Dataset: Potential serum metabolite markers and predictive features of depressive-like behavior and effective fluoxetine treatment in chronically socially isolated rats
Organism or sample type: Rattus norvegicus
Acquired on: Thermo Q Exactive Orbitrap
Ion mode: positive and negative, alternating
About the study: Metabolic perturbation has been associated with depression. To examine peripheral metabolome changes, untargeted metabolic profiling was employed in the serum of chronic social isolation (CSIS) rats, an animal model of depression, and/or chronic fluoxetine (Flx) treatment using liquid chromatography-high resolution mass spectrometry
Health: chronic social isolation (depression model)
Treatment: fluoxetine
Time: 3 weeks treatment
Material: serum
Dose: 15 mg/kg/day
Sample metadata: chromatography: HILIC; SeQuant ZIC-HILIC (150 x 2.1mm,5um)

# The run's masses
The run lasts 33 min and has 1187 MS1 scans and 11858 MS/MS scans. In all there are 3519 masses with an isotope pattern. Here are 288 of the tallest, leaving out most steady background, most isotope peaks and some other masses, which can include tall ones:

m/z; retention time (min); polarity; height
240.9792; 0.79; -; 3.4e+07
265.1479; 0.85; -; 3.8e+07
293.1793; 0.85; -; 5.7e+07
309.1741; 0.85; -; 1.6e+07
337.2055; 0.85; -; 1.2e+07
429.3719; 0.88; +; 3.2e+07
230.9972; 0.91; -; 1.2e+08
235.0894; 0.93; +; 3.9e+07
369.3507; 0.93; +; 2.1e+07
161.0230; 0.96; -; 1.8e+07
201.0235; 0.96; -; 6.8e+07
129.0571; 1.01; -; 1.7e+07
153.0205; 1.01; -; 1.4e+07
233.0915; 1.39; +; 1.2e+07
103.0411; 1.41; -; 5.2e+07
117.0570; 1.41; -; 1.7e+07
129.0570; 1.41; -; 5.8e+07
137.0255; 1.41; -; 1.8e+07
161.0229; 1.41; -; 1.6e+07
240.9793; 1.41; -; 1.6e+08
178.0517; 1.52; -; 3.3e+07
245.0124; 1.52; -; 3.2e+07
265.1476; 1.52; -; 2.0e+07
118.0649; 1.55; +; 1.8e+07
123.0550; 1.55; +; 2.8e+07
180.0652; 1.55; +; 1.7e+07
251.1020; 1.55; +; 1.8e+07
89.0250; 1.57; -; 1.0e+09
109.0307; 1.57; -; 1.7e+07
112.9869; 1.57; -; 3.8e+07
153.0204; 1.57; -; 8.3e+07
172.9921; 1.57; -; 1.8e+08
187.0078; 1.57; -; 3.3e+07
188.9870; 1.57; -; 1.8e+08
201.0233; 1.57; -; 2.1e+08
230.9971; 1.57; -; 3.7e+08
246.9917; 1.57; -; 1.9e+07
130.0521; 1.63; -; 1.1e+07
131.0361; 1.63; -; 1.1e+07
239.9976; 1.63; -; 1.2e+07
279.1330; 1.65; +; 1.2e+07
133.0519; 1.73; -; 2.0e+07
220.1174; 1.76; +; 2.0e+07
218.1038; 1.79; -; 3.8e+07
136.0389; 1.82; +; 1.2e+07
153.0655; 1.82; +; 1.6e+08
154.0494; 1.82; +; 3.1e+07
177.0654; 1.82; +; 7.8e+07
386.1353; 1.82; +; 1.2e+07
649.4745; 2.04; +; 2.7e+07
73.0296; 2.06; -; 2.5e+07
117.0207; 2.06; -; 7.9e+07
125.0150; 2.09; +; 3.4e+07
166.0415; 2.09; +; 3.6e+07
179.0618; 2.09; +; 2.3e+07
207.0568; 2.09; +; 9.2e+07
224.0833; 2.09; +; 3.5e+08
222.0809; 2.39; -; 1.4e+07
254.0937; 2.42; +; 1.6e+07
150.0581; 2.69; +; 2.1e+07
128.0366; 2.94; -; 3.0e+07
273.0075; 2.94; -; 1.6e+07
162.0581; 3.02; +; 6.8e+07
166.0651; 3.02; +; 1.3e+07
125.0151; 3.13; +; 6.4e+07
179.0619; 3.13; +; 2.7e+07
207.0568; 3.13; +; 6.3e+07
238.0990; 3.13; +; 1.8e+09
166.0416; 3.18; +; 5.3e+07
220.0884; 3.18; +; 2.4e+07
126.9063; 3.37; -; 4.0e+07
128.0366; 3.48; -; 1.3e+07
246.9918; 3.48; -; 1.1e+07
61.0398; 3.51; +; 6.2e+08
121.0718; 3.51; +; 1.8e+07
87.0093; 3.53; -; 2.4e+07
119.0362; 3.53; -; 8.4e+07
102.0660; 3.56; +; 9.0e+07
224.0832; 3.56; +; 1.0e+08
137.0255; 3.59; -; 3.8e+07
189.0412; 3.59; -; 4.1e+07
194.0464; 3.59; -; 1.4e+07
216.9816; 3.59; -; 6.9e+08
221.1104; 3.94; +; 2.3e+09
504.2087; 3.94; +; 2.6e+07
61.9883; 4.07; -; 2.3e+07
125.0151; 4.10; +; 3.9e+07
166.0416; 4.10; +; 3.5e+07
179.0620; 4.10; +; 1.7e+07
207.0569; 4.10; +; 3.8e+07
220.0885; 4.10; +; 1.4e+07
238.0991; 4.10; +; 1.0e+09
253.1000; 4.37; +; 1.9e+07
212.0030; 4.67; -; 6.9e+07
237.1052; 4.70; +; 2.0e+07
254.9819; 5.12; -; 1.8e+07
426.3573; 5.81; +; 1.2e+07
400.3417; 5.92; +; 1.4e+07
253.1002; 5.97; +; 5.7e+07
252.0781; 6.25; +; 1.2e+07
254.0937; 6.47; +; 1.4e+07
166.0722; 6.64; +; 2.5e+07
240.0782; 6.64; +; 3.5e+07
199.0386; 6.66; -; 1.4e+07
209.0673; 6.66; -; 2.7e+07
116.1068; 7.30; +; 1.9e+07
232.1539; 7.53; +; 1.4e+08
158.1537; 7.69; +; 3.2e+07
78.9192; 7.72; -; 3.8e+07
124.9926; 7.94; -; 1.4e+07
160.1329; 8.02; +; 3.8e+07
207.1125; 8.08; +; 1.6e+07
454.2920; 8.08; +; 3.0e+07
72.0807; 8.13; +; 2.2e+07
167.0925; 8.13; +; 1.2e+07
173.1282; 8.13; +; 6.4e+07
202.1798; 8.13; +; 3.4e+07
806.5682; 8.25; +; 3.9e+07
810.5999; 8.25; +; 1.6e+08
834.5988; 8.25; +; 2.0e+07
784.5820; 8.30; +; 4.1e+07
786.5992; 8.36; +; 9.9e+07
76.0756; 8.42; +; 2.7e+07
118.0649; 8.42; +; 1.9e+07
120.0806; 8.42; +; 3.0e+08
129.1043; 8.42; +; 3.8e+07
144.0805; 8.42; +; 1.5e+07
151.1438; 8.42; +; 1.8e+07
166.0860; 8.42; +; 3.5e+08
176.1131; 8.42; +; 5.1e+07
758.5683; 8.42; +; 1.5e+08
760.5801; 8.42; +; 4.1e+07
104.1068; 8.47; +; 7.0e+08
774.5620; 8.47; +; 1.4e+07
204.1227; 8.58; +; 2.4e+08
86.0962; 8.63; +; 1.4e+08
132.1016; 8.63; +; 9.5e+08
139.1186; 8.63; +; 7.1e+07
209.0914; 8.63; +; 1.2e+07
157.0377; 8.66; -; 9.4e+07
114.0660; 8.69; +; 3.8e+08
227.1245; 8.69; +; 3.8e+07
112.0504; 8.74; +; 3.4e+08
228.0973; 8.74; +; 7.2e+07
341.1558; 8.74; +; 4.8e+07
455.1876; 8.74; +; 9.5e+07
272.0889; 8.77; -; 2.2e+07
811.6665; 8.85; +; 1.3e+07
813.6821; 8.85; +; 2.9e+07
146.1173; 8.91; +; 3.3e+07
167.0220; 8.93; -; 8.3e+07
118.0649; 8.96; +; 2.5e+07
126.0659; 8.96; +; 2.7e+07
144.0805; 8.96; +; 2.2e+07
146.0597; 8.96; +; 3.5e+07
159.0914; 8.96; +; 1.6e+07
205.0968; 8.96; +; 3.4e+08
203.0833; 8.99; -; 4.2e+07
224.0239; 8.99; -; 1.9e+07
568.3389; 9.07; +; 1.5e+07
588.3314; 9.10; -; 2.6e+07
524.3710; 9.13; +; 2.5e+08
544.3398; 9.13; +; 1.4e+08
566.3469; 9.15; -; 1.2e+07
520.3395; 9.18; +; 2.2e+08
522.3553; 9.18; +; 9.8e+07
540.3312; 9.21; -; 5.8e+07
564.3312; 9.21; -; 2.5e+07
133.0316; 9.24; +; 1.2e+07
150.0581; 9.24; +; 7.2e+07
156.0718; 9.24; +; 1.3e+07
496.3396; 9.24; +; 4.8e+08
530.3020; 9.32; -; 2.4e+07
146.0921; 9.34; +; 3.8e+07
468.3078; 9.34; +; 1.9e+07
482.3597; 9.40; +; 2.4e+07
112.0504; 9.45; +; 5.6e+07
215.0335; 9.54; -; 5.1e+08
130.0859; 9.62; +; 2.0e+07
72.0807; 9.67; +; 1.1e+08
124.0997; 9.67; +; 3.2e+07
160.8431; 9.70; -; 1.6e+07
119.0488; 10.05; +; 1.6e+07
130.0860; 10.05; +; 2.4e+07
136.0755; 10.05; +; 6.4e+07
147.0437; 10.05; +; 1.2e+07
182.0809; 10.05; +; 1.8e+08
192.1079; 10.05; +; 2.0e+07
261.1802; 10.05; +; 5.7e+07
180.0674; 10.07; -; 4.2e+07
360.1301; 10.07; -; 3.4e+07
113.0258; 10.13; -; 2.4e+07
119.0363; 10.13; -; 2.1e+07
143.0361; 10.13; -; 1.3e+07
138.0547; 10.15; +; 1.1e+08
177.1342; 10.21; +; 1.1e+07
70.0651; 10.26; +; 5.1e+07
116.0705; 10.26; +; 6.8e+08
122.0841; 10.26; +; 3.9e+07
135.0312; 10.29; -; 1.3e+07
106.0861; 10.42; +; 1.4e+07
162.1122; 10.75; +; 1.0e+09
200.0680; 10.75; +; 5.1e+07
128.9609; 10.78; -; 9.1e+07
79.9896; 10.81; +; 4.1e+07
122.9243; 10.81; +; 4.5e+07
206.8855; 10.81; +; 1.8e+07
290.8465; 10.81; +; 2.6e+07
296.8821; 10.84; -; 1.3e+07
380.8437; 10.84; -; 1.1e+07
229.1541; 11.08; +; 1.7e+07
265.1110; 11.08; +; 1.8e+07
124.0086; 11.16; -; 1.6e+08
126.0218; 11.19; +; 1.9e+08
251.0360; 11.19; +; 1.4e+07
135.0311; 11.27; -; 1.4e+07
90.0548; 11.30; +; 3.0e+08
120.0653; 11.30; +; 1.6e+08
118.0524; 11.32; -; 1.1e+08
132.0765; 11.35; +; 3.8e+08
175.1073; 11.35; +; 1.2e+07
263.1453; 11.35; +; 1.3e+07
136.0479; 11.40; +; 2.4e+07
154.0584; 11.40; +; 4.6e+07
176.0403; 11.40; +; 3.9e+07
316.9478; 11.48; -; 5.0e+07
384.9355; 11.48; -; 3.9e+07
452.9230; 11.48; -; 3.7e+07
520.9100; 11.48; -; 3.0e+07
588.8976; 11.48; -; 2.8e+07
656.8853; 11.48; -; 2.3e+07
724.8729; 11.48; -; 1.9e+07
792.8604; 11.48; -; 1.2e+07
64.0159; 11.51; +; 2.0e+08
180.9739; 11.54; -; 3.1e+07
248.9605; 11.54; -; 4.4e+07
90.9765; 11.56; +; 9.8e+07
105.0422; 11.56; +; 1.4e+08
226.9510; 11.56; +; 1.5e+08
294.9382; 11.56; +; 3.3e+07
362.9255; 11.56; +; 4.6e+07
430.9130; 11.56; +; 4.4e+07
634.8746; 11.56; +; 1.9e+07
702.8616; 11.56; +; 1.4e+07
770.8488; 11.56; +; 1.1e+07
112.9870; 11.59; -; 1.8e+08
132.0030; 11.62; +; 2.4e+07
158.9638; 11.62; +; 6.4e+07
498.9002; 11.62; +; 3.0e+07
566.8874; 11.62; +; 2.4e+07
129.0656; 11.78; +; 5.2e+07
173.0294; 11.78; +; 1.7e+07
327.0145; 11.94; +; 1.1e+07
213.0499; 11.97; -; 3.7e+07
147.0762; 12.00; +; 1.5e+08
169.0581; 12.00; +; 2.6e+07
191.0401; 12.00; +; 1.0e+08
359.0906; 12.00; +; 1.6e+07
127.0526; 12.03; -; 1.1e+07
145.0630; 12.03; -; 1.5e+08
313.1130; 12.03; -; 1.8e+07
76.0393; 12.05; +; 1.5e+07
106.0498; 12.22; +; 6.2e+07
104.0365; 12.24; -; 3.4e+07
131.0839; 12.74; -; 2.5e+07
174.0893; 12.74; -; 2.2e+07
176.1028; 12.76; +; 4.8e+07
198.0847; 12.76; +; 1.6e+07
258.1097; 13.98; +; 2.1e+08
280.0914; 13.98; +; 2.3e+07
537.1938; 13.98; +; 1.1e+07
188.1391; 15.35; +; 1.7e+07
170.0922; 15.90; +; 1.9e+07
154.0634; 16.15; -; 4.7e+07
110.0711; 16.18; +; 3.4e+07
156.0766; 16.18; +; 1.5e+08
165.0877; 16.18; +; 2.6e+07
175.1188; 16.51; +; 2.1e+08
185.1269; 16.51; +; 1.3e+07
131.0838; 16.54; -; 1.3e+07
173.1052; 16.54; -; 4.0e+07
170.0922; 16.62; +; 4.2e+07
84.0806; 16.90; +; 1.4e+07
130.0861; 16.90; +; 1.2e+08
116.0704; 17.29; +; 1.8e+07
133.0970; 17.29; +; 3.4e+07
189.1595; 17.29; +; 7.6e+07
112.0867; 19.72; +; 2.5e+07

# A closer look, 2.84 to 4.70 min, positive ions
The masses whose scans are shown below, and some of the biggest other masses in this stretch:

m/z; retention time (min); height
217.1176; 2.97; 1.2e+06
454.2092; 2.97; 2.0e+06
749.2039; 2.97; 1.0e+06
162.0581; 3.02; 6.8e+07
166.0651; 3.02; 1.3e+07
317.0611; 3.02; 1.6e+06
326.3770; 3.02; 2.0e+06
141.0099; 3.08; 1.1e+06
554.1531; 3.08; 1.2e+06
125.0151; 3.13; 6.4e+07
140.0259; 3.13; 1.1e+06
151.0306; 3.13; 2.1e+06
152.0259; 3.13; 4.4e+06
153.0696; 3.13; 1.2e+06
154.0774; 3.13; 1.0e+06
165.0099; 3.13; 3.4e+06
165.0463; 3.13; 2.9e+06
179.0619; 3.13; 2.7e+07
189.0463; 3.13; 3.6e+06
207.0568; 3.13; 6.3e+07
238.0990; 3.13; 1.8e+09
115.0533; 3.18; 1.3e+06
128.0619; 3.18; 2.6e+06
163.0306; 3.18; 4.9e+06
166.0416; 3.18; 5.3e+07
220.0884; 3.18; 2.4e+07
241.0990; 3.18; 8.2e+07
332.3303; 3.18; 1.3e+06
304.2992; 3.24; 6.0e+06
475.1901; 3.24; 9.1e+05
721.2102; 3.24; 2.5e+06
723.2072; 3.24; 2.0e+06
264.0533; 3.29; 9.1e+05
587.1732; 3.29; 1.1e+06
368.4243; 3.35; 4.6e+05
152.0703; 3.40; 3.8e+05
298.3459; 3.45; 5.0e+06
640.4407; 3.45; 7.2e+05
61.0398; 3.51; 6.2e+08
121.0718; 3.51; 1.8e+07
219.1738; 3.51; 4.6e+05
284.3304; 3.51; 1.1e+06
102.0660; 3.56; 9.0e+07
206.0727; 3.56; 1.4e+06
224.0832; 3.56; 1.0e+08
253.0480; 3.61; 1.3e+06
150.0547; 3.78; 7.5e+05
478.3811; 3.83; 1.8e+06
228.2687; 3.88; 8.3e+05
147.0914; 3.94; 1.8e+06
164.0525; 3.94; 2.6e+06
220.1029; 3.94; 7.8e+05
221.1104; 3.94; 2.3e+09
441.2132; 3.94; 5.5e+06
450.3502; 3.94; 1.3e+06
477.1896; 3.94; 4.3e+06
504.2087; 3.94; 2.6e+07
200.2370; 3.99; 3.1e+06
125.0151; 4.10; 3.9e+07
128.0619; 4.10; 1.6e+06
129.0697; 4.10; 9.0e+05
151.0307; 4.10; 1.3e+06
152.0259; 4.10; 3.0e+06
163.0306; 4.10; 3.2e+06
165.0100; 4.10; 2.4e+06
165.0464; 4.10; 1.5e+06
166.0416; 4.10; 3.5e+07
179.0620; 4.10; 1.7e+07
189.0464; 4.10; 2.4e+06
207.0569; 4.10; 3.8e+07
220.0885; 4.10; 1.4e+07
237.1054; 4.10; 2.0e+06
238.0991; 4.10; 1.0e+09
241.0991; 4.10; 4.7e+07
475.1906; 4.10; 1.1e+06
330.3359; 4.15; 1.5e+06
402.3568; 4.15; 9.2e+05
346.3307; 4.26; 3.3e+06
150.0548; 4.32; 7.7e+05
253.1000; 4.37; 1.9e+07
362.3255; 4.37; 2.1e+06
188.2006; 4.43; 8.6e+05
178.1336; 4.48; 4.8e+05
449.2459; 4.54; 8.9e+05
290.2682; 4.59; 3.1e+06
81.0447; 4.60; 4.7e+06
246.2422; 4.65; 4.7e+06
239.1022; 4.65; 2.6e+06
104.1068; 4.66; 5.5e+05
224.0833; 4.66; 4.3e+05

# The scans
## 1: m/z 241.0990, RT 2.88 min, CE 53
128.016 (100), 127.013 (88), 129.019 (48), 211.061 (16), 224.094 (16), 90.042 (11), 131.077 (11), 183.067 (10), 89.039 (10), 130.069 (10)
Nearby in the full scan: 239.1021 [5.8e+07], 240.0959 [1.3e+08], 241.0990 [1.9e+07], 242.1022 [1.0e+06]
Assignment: Probably not a sample metabolite as such: iron adduct ion, FeC10H21N2O+. This scan alone may not settle the call. Confidence 0.88.

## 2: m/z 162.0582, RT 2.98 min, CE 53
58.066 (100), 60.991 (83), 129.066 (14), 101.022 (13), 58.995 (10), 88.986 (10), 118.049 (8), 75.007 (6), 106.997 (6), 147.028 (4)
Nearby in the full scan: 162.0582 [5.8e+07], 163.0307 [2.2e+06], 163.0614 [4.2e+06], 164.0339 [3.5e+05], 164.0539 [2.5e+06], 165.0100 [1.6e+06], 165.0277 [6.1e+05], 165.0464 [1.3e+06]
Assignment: Ion C6H12NO2S+, likely [M+H]+ of C6H11NO2S; structure open. Much of the strong signal is not assigned to this ion.

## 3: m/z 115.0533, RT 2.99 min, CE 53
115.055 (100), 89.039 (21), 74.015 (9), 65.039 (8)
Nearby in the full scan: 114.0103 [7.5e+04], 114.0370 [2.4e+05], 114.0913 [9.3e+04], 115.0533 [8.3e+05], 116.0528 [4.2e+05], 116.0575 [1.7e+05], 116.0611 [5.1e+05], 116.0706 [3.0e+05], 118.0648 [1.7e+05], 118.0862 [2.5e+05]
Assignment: Tentative composition C9H7+. Confidence 0.90.
Assigned peaks:
115.055 precursor
89.039 C7H5+ (loss of C2H2)
65.039 C5H5+ (loss of C4H2)

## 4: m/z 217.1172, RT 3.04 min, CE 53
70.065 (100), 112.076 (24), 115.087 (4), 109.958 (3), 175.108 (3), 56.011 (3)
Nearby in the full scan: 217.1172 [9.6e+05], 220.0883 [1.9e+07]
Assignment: Likely 2,5-Bis(acetylamino)pentanoic acid, CC(=O)NCCCC(NC(C)=O)C(=O)O (C9H16N2O4, [M+H]+). Confidence 0.86. Likely class: Carboxylic acids and derivatives.
Ranked candidates for C9H16N2O4 [M+H]+:
2,5-Bis(acetylamino)pentanoic acid, CC(=O)NCCCC(NC(C)=O)C(=O)O, p=0.86
none of these, p=0.14
Assigned peaks:
112.076 C6H10NO+
70.065 C4H8N+

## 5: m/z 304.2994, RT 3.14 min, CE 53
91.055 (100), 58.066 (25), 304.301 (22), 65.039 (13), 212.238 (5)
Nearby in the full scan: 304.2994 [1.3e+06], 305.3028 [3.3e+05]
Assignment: The ion is C21H38N+. Confidence 1.00. Likely class: Benzene and substituted derivatives.
Assigned peaks:
304.301 precursor
212.238 C14H30N+ (loss of C7H8)
91.055 C7H7+
65.039 C5H5+
58.066 C3H8N+

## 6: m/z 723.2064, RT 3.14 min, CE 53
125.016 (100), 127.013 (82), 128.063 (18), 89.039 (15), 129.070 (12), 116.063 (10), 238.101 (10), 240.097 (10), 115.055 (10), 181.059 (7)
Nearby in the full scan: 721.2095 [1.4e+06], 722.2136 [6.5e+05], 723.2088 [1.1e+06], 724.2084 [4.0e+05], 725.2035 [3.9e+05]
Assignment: No annotation.

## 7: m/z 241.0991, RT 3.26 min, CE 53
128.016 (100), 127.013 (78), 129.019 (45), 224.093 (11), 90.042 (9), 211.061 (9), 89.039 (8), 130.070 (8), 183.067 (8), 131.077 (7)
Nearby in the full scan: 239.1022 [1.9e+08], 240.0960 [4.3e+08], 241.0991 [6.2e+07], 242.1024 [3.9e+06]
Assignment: Tentative composition C11H15N2O4+. The selected precursor is its M+2 isotope peak.

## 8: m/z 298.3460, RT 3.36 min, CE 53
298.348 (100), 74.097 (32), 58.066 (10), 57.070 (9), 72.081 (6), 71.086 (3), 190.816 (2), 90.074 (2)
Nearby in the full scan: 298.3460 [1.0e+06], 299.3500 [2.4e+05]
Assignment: The ion is C20H44N+. Confidence 1.00. Likely class: Organonitrogen compounds.
Assigned peaks:
298.348 precursor
74.097 C4H12N+
72.081 C4H10N+
71.086 C5H11+
58.066 C3H8N+
57.070 C4H9+

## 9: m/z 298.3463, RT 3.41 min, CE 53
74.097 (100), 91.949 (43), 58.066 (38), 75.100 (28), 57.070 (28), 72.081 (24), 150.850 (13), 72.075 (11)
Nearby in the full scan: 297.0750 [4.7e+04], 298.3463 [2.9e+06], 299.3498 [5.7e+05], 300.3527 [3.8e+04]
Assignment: [M]+ of C20H44N; a weak lead is Ethyl-hexadecyl-dimethylammonium, CCCCCCCCCCCCCCCC[N+](C)(C)CC or something close to it. Confidence 0.66. Likely class: Organonitrogen compounds.
Assigned peaks:
74.097 C4H12N+
72.081 C4H10N+
58.066 C3H8N+
57.070 C4H9+

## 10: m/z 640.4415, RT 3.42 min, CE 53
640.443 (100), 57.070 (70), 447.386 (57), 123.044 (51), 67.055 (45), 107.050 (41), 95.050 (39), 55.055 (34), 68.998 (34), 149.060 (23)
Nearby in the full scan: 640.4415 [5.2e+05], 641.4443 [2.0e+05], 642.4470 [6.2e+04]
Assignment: Ion C35H62NO9+, likely [M+NH4]+ of C35H58O9; structure open. Confidence 0.93.
Ranked candidates for C35H58O9 [M+NH4]+:
CCCCCCCCCCCCCCCCCCCCCC(=O)Cc1cc(O)cc(OC2OC(C(=O)O)C(O)C(O)C2O)c1 (in silico), p=0.22
none of these, p=0.78
Assigned peaks:
640.443 precursor
447.386 C29H51O3+
149.060 C9H9O2+
123.044 C7H7O2+
107.050 C7H7O+
95.050 C6H7O+
68.998 C3HO2+
67.055 C5H7+
57.070 C4H9+
55.055 C4H7+

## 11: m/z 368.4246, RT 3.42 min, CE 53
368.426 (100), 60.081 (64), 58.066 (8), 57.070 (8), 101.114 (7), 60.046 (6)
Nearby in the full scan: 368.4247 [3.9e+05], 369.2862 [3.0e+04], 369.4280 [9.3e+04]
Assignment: The ion is C25H54N+. Confidence 0.96. Likely class: Organonitrogen compounds.
Assigned peaks:
368.426 precursor
60.081 C3H10N+
58.066 C3H8N+
57.070 C4H9+

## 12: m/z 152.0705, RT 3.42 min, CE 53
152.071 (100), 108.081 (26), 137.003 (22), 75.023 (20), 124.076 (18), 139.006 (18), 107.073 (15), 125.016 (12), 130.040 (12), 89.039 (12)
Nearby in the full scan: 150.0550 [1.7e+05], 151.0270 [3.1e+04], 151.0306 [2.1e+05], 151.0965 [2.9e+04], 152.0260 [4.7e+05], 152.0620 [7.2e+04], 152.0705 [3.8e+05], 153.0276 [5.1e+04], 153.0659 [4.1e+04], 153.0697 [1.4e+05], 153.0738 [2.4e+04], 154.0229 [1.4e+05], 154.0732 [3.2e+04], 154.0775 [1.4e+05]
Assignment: Tentative composition C8H10NO2+. Confidence 0.86. The spectrum may be mixed.
Assigned peaks:
152.071 precursor
124.076 C7H10NO+ (loss of CO)
108.081 C7H10N+ (loss of CO2)
107.073 C7H9N+•
89.039 C7H5+ (loss of CH5NO2)

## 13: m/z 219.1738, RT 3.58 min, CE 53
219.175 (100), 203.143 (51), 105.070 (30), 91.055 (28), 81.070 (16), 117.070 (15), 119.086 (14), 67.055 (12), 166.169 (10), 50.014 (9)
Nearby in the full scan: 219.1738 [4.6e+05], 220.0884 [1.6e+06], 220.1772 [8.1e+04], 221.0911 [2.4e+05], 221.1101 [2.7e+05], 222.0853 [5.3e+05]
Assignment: The ion is C15H23O+. Confidence 1.00.
Assigned peaks:
219.175 precursor
119.086 C9H11+
117.070 C9H9+
105.070 C8H9+
91.055 C7H7+
81.070 C6H9+
67.055 C5H7+

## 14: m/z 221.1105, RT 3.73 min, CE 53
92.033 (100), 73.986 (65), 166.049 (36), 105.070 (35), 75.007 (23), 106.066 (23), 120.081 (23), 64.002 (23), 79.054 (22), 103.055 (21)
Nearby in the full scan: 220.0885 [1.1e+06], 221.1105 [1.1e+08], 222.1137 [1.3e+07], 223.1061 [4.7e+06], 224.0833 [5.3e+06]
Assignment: The ion is C12H17N2S+. Much of the strong signal is not assigned to this ion.

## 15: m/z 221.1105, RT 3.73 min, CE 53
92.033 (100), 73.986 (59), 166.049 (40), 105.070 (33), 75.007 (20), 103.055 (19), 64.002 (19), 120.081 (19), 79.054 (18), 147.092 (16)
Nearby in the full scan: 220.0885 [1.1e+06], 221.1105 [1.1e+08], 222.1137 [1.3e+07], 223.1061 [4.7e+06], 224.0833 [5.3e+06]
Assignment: The ion is C12H17N2S+. Much of the strong signal is not assigned to this ion.

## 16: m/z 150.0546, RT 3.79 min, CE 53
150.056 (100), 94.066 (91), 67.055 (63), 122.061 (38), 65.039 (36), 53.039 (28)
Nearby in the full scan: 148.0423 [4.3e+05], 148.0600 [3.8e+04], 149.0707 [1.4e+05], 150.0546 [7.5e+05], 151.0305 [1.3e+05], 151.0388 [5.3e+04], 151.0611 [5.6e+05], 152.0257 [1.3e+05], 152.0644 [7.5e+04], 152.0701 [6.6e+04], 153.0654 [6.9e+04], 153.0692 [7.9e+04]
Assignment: Putatively Pyridoxal (C8H9NO3, [M+H-H2O]+): Cc1ncc(CO)c(C=O)c1O. Compound class: Organoheterocyclic compounds / Pyridines and derivatives.
Assigned peaks:
150.056 precursor
122.061 C7H8NO+ (loss of CO)
94.066 C6H8N+ (loss of C2O2)
67.055 C5H7+ (loss of C3HNO2)
65.039 C5H5+ (loss of C3H3NO2)
53.039 C4H5+ (loss of C4H3NO2)

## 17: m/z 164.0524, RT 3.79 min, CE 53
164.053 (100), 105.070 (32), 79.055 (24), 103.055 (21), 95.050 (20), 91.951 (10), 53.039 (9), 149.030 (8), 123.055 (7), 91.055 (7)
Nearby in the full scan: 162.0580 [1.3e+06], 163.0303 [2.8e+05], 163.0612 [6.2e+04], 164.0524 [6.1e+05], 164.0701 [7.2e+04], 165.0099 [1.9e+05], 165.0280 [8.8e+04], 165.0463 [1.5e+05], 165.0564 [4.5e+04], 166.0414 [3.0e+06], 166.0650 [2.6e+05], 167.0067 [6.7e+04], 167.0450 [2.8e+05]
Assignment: The ion is C9H10NS+. Confidence 0.97.
Assigned peaks:
164.053 precursor
149.030 C8H7NS+•
105.070 C8H9+ (loss of CHNS)
103.055 C8H7+ (loss of CH3NS)
91.055 C7H7+ (loss of C2H3NS)
79.055 C6H7+ (loss of C3H3NS)
53.039 C4H5+

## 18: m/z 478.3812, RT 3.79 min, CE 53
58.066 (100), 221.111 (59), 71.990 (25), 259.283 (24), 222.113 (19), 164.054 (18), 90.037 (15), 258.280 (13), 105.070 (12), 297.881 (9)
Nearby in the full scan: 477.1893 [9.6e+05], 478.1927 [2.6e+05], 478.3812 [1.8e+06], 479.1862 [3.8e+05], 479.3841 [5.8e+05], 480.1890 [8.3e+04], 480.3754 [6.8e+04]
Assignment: Candidate ion formulas, none certain: C28H52N3OS+ 0.12.

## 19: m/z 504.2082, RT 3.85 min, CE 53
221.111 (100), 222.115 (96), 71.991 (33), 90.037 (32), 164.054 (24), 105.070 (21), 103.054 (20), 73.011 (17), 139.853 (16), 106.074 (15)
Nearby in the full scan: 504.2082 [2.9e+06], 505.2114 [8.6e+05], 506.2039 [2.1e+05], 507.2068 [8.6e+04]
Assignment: Unknown.

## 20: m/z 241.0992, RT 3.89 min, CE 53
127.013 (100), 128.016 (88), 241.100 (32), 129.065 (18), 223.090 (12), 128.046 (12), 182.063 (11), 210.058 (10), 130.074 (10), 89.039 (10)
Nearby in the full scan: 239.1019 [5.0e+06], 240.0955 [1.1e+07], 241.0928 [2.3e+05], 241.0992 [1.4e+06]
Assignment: Tentative composition C11H15N2O4+. The selected precursor is its M+2 isotope peak.

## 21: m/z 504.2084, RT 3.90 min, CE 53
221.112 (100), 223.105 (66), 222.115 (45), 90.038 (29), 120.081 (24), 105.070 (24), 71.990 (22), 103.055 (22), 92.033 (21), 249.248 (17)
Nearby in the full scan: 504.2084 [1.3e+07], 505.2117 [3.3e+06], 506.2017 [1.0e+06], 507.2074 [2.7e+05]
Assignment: Unknown.

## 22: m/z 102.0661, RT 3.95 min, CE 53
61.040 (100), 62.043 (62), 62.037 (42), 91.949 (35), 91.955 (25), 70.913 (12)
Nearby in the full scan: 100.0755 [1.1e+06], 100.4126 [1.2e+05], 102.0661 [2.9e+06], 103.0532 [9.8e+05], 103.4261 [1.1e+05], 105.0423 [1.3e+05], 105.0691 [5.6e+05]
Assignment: Tentative composition C3H8N3O+. Much of the strong signal is not assigned to this ion.

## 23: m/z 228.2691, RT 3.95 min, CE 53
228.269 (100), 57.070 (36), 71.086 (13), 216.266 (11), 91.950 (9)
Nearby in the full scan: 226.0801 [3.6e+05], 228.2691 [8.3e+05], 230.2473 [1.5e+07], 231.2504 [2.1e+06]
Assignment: The ion is C15H34N+. Confidence 1.00. Likely class: Organonitrogen compounds.
Assigned peaks:
228.269 precursor
71.086 C5H11+
57.070 C4H9+

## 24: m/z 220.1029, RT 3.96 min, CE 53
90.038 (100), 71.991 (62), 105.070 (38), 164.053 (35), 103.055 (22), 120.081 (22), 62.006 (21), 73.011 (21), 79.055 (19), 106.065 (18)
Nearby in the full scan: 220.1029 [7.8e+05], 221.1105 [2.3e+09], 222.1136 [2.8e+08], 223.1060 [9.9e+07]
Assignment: Not annotated.

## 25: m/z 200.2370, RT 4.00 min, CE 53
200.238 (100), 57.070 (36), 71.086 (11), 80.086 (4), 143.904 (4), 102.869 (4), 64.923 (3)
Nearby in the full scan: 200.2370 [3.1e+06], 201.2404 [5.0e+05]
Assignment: The ion is C13H30N+. Confidence 0.99. Likely class: Organonitrogen compounds.
Assigned peaks:
200.238 precursor
71.086 C5H11+
57.070 C4H9+

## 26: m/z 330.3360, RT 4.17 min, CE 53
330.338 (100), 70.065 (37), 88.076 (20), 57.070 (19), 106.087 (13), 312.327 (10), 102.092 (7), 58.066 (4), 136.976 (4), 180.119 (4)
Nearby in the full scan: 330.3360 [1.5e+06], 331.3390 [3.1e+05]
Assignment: The ion is C20H44NO2+. Confidence 1.00.
Assigned peaks:
330.338 precursor
312.327 C20H42NO+ (loss of H2O)
57.070 C4H9+

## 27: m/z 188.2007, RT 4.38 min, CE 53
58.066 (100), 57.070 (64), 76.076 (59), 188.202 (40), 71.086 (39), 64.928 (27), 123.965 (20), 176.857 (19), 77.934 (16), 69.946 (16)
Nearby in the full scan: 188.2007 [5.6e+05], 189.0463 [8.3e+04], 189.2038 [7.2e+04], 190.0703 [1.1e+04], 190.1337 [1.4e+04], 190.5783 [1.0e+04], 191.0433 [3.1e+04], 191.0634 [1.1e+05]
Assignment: Ion C11H26NO+, likely [M+H]+ of C11H25NO; structure open. Confidence 0.97. Likely class: Organonitrogen compounds.
Assigned peaks:
188.202 precursor
76.076 C3H10NO+
71.086 C5H11+
58.066 C3H8N+
57.070 C4H9+

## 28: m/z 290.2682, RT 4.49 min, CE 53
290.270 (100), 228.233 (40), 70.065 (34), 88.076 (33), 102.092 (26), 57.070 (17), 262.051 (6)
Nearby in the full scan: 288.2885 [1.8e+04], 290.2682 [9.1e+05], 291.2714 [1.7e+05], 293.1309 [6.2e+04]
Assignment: The ion is C16H36NO3+. Confidence 1.00. Likely class: Organonitrogen compounds.
Assigned peaks:
290.270 precursor
228.233 C14H30NO+ (loss of C2H6O2)
102.092 C5H12NO+
88.076 C4H10NO+
70.065 C4H8N+
57.070 C4H9+

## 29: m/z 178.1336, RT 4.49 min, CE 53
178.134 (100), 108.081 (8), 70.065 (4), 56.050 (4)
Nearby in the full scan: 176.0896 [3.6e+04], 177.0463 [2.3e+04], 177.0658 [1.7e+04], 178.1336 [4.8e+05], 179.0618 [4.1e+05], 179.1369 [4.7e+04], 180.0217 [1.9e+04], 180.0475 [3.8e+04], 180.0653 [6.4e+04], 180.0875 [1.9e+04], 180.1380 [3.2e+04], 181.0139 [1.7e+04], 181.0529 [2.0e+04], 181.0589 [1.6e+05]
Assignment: Ion C10H16N3+, likely [M+H]+ of C10H15N3; structure open. Confidence 0.80.
Ranked candidates for C10H15N3 [M+H]+:
3,8-dimethyl-3,4,7,9-tetrahydropyrrolo[3,4-e][1,3]diazocine, CC1N=CC2=C(C=CN1)CN(C)C2, p=0.12
none of these, p=0.88
Assigned peaks:
178.134 precursor
108.081 C7H10N+ (loss of C3H6N2)
70.065 C4H8N+
56.050 C3H6N+

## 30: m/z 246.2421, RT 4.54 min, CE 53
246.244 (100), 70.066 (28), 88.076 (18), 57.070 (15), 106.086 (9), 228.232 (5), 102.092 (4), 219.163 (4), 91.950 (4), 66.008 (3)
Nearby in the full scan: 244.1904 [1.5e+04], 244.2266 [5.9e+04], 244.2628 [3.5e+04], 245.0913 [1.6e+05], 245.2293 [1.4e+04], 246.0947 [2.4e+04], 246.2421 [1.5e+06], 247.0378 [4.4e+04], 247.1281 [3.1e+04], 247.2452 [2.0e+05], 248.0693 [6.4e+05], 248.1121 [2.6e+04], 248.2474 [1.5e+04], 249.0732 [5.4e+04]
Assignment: The ion is C14H32NO2+. Confidence 1.00.
Assigned peaks:
246.244 precursor
228.232 C14H30NO+ (loss of H2O)
57.070 C4H9+

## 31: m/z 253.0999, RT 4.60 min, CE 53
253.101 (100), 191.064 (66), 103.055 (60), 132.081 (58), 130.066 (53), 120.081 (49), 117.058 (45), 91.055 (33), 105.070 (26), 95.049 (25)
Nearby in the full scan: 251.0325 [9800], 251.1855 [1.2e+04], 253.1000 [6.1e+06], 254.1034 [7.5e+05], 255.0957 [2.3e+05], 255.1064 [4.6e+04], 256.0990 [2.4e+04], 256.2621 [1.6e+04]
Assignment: Ion C12H17N2O2S+, likely [M+H]+ of C12H16N2O2S; structure open. Confidence 0.92.
Assigned peaks:
253.101 precursor
191.064 C10H11N2S+ (loss of C2H6O2)
132.081 C9H10N+
130.066 C9H8N+
120.081 C8H10N+
117.058 C8H7N+•
105.070 C8H9+
103.055 C8H7+
95.049 C6H7O+
91.055 C7H7+

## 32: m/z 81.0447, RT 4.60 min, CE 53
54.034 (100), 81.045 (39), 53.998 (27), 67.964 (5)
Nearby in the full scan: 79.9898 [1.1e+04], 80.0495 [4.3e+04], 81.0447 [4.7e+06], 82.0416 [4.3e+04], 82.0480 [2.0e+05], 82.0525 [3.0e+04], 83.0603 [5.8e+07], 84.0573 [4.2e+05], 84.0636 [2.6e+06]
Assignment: Ion C4H5N2+, likely [M+H]+ of C4H4N2; structure open. Confidence 0.95.
Ranked candidates for C4H4N2 [M+H]+:
Pyrimidine, c1cncnc1, p=0.37
Pyrazine, c1cnccn1, p=0.28
Pyridazine, c1ccnnc1, p=0.10
none of these, p=0.25
Assigned peaks:
81.045 precursor
54.034 C3H4N+ (loss of HCN)

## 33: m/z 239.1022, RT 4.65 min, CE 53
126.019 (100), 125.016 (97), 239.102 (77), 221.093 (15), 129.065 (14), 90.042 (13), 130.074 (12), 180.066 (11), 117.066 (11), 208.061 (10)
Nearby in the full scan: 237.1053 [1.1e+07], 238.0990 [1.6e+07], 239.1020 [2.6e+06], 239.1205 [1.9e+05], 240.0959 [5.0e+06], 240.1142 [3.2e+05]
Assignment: The ion is C13H17ClNO+. The selected precursor is its M+1 isotope peak.

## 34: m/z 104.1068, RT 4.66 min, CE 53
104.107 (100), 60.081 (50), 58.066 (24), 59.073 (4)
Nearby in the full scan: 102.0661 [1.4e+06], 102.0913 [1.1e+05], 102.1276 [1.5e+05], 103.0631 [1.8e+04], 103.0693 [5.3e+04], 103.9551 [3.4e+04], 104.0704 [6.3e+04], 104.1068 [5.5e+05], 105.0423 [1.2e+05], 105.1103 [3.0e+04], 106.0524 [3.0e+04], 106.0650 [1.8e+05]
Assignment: [M]+ of C5H14NO; a weak lead is Choline, C[N+](C)(C)CCO or something close to it. Confidence 0.62. Likely class: Organonitrogen compounds.
Ranked candidates for C5H14NO [M]+:
Choline, C[N+](C)(C)CCO, p=0.47
none of these, p=0.53
Assigned peaks:
104.107 precursor
60.081 C3H10N+ (loss of C2H4O)
58.066 C3H8N+ (loss of C2H6O)

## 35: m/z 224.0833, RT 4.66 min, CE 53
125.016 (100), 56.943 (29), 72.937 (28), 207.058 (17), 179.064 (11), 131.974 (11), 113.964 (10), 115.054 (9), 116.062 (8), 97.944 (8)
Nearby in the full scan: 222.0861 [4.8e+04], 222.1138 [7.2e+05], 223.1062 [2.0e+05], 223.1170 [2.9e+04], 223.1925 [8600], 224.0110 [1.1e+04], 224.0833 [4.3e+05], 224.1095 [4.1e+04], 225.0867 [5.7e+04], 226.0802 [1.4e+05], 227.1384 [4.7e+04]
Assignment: The ion is C12H15ClNO+. Confidence 1.00. Likely class: Benzene and substituted derivatives.
Assigned peaks:
207.058 C12H12ClO+ (loss of NH3)
125.016 C7H6Cl+ (loss of C5H9NO)
115.054 C9H7+

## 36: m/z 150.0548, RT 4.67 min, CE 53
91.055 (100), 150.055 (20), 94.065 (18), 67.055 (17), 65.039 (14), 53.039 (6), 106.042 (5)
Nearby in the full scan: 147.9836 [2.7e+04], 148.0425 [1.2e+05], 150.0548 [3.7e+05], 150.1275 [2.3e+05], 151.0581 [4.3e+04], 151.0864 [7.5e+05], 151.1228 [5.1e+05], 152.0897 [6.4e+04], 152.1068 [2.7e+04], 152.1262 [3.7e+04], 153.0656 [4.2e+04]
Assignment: The ion is C8H8NO2+. Confidence 1.00.
Assigned peaks:
150.055 precursor
94.065 C6H8N+ (loss of C2O2)
91.055 C7H7+ (loss of CHNO2)
67.055 C5H7+ (loss of C3HNO2)
65.039 C5H5+ (loss of C3H3NO2)
53.039 C4H5+ (loss of C4H3NO2)

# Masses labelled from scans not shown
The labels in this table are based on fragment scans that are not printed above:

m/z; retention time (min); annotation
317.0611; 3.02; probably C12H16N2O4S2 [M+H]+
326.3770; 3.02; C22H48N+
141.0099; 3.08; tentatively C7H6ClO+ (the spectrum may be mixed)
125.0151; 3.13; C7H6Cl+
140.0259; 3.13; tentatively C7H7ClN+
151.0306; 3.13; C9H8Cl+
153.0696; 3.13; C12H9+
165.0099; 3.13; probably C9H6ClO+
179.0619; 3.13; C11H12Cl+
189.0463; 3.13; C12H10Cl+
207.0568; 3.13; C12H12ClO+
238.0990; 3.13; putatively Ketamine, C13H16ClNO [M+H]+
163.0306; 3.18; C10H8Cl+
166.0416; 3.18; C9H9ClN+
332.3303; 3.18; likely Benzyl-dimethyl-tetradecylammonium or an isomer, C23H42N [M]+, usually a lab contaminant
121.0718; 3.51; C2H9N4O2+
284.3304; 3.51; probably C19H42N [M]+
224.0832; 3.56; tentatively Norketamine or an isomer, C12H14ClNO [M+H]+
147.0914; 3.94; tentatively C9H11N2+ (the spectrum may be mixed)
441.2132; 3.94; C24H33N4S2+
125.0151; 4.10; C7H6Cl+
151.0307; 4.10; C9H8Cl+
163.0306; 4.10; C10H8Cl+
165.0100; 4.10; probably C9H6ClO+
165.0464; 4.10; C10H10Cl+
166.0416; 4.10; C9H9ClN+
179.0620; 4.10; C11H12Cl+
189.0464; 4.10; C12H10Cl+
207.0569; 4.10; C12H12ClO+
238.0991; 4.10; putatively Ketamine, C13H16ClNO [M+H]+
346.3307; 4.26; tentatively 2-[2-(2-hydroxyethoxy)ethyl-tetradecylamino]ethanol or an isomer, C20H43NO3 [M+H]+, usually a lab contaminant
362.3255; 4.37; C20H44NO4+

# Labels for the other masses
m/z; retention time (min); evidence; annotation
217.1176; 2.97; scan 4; likely 2,5-Bis(acetylamino)pentanoic acid, C9H16N2O4 [M+H]+
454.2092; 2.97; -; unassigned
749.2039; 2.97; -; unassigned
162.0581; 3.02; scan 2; probably C6H11NO2S [M+H]+ (the spectrum may be mixed)
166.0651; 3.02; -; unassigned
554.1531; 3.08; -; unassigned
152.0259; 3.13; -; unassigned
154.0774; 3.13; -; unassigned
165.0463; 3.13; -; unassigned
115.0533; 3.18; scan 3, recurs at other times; tentatively C9H7+ (perhaps background, or a peak's tail)
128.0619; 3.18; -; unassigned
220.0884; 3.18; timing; probably [M+H-H2O]+ of the molecule that gives 238.0990 (putatively Ketamine)
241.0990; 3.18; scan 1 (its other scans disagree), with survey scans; probably an isotope peak of 238.0990
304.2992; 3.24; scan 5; C21H38N+
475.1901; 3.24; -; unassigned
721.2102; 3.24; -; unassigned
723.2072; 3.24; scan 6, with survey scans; probably an isotope peak of 721.2102
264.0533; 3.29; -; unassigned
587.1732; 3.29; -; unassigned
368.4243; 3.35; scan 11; C25H54N+
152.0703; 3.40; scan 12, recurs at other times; tentatively C8H10NO2+ (the spectrum may be mixed) (perhaps background, or a peak's tail)
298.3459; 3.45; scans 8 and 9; tentatively Ethyl-hexadecyl-dimethylammonium or an isomer, C20H44N [M]+, usually a lab contaminant
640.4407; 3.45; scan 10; probably C35H58O9 [M+NH4]+
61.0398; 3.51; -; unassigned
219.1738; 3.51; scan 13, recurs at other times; C15H23O+ (perhaps background, or a peak's tail)
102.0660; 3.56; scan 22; tentatively C3H8N3O+ (the spectrum may be mixed)
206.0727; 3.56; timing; probably [M+H-H2O]+ of the molecule that gives 224.0832 (tentatively Norketamine or an isomer)
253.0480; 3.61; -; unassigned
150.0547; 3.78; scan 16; putatively Pyridoxal, C8H9NO3 [M+H-H2O]+
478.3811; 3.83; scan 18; unassigned
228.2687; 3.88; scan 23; C15H34N+
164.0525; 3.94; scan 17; C9H10NS+
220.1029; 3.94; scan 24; unassigned
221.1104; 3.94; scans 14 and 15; probably C12H17N2S+ (the spectrum may be mixed)
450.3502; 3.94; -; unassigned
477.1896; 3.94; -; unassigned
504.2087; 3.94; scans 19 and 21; unassigned
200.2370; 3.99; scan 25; C13H30N+
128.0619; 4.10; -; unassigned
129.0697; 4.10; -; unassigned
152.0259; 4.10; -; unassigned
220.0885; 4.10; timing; probably [M+H-H2O]+ of the molecule that gives 238.0991 (putatively Ketamine)
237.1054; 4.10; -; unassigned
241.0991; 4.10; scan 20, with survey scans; probably an isotope peak of 238.0991
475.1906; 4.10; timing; probably [2M+H]+ of the molecule that gives 238.0991 (putatively Ketamine)
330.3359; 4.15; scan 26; C20H44NO2+
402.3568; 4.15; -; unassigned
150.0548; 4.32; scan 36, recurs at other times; C8H8NO2+ (perhaps background, or a peak's tail)
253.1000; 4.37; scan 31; probably C12H16N2O2S [M+H]+
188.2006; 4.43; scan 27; probably C11H25NO [M+H]+
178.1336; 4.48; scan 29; probably C10H15N3 [M+H]+
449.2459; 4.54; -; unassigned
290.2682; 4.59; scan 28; C16H36NO3+
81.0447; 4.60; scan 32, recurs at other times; probably C4H4N2 [M+H]+ (perhaps background, or a peak's tail)
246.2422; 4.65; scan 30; C14H32NO2+
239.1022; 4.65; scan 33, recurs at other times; perhaps an isotope peak of C13H17ClNO+ (perhaps background, or a peak's tail)
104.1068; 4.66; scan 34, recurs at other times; tentatively Choline or an isomer, C5H14NO [M]+ (perhaps background, or a peak's tail)
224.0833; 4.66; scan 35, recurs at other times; C12H15ClNO+ (perhaps background, or a peak's tail)

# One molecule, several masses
- At 3.13 min, 2 masses probably come from one molecule, putatively Ketamine (C13H16ClNO): 238.0990 [M+H]+ and 220.0884 [M+H-H2O]+.
- At 3.56 min, 2 masses probably come from one molecule, tentatively Norketamine or an isomer (C12H14ClNO): 224.0832 [M+H]+ and 206.0727 [M+H-H2O]+.
- At 4.10 min, 3 masses probably come from one molecule, putatively Ketamine (C13H16ClNO): 238.0991 [M+H]+, 220.0885 [M+H-H2O]+ and 475.1906 [2M+H]+.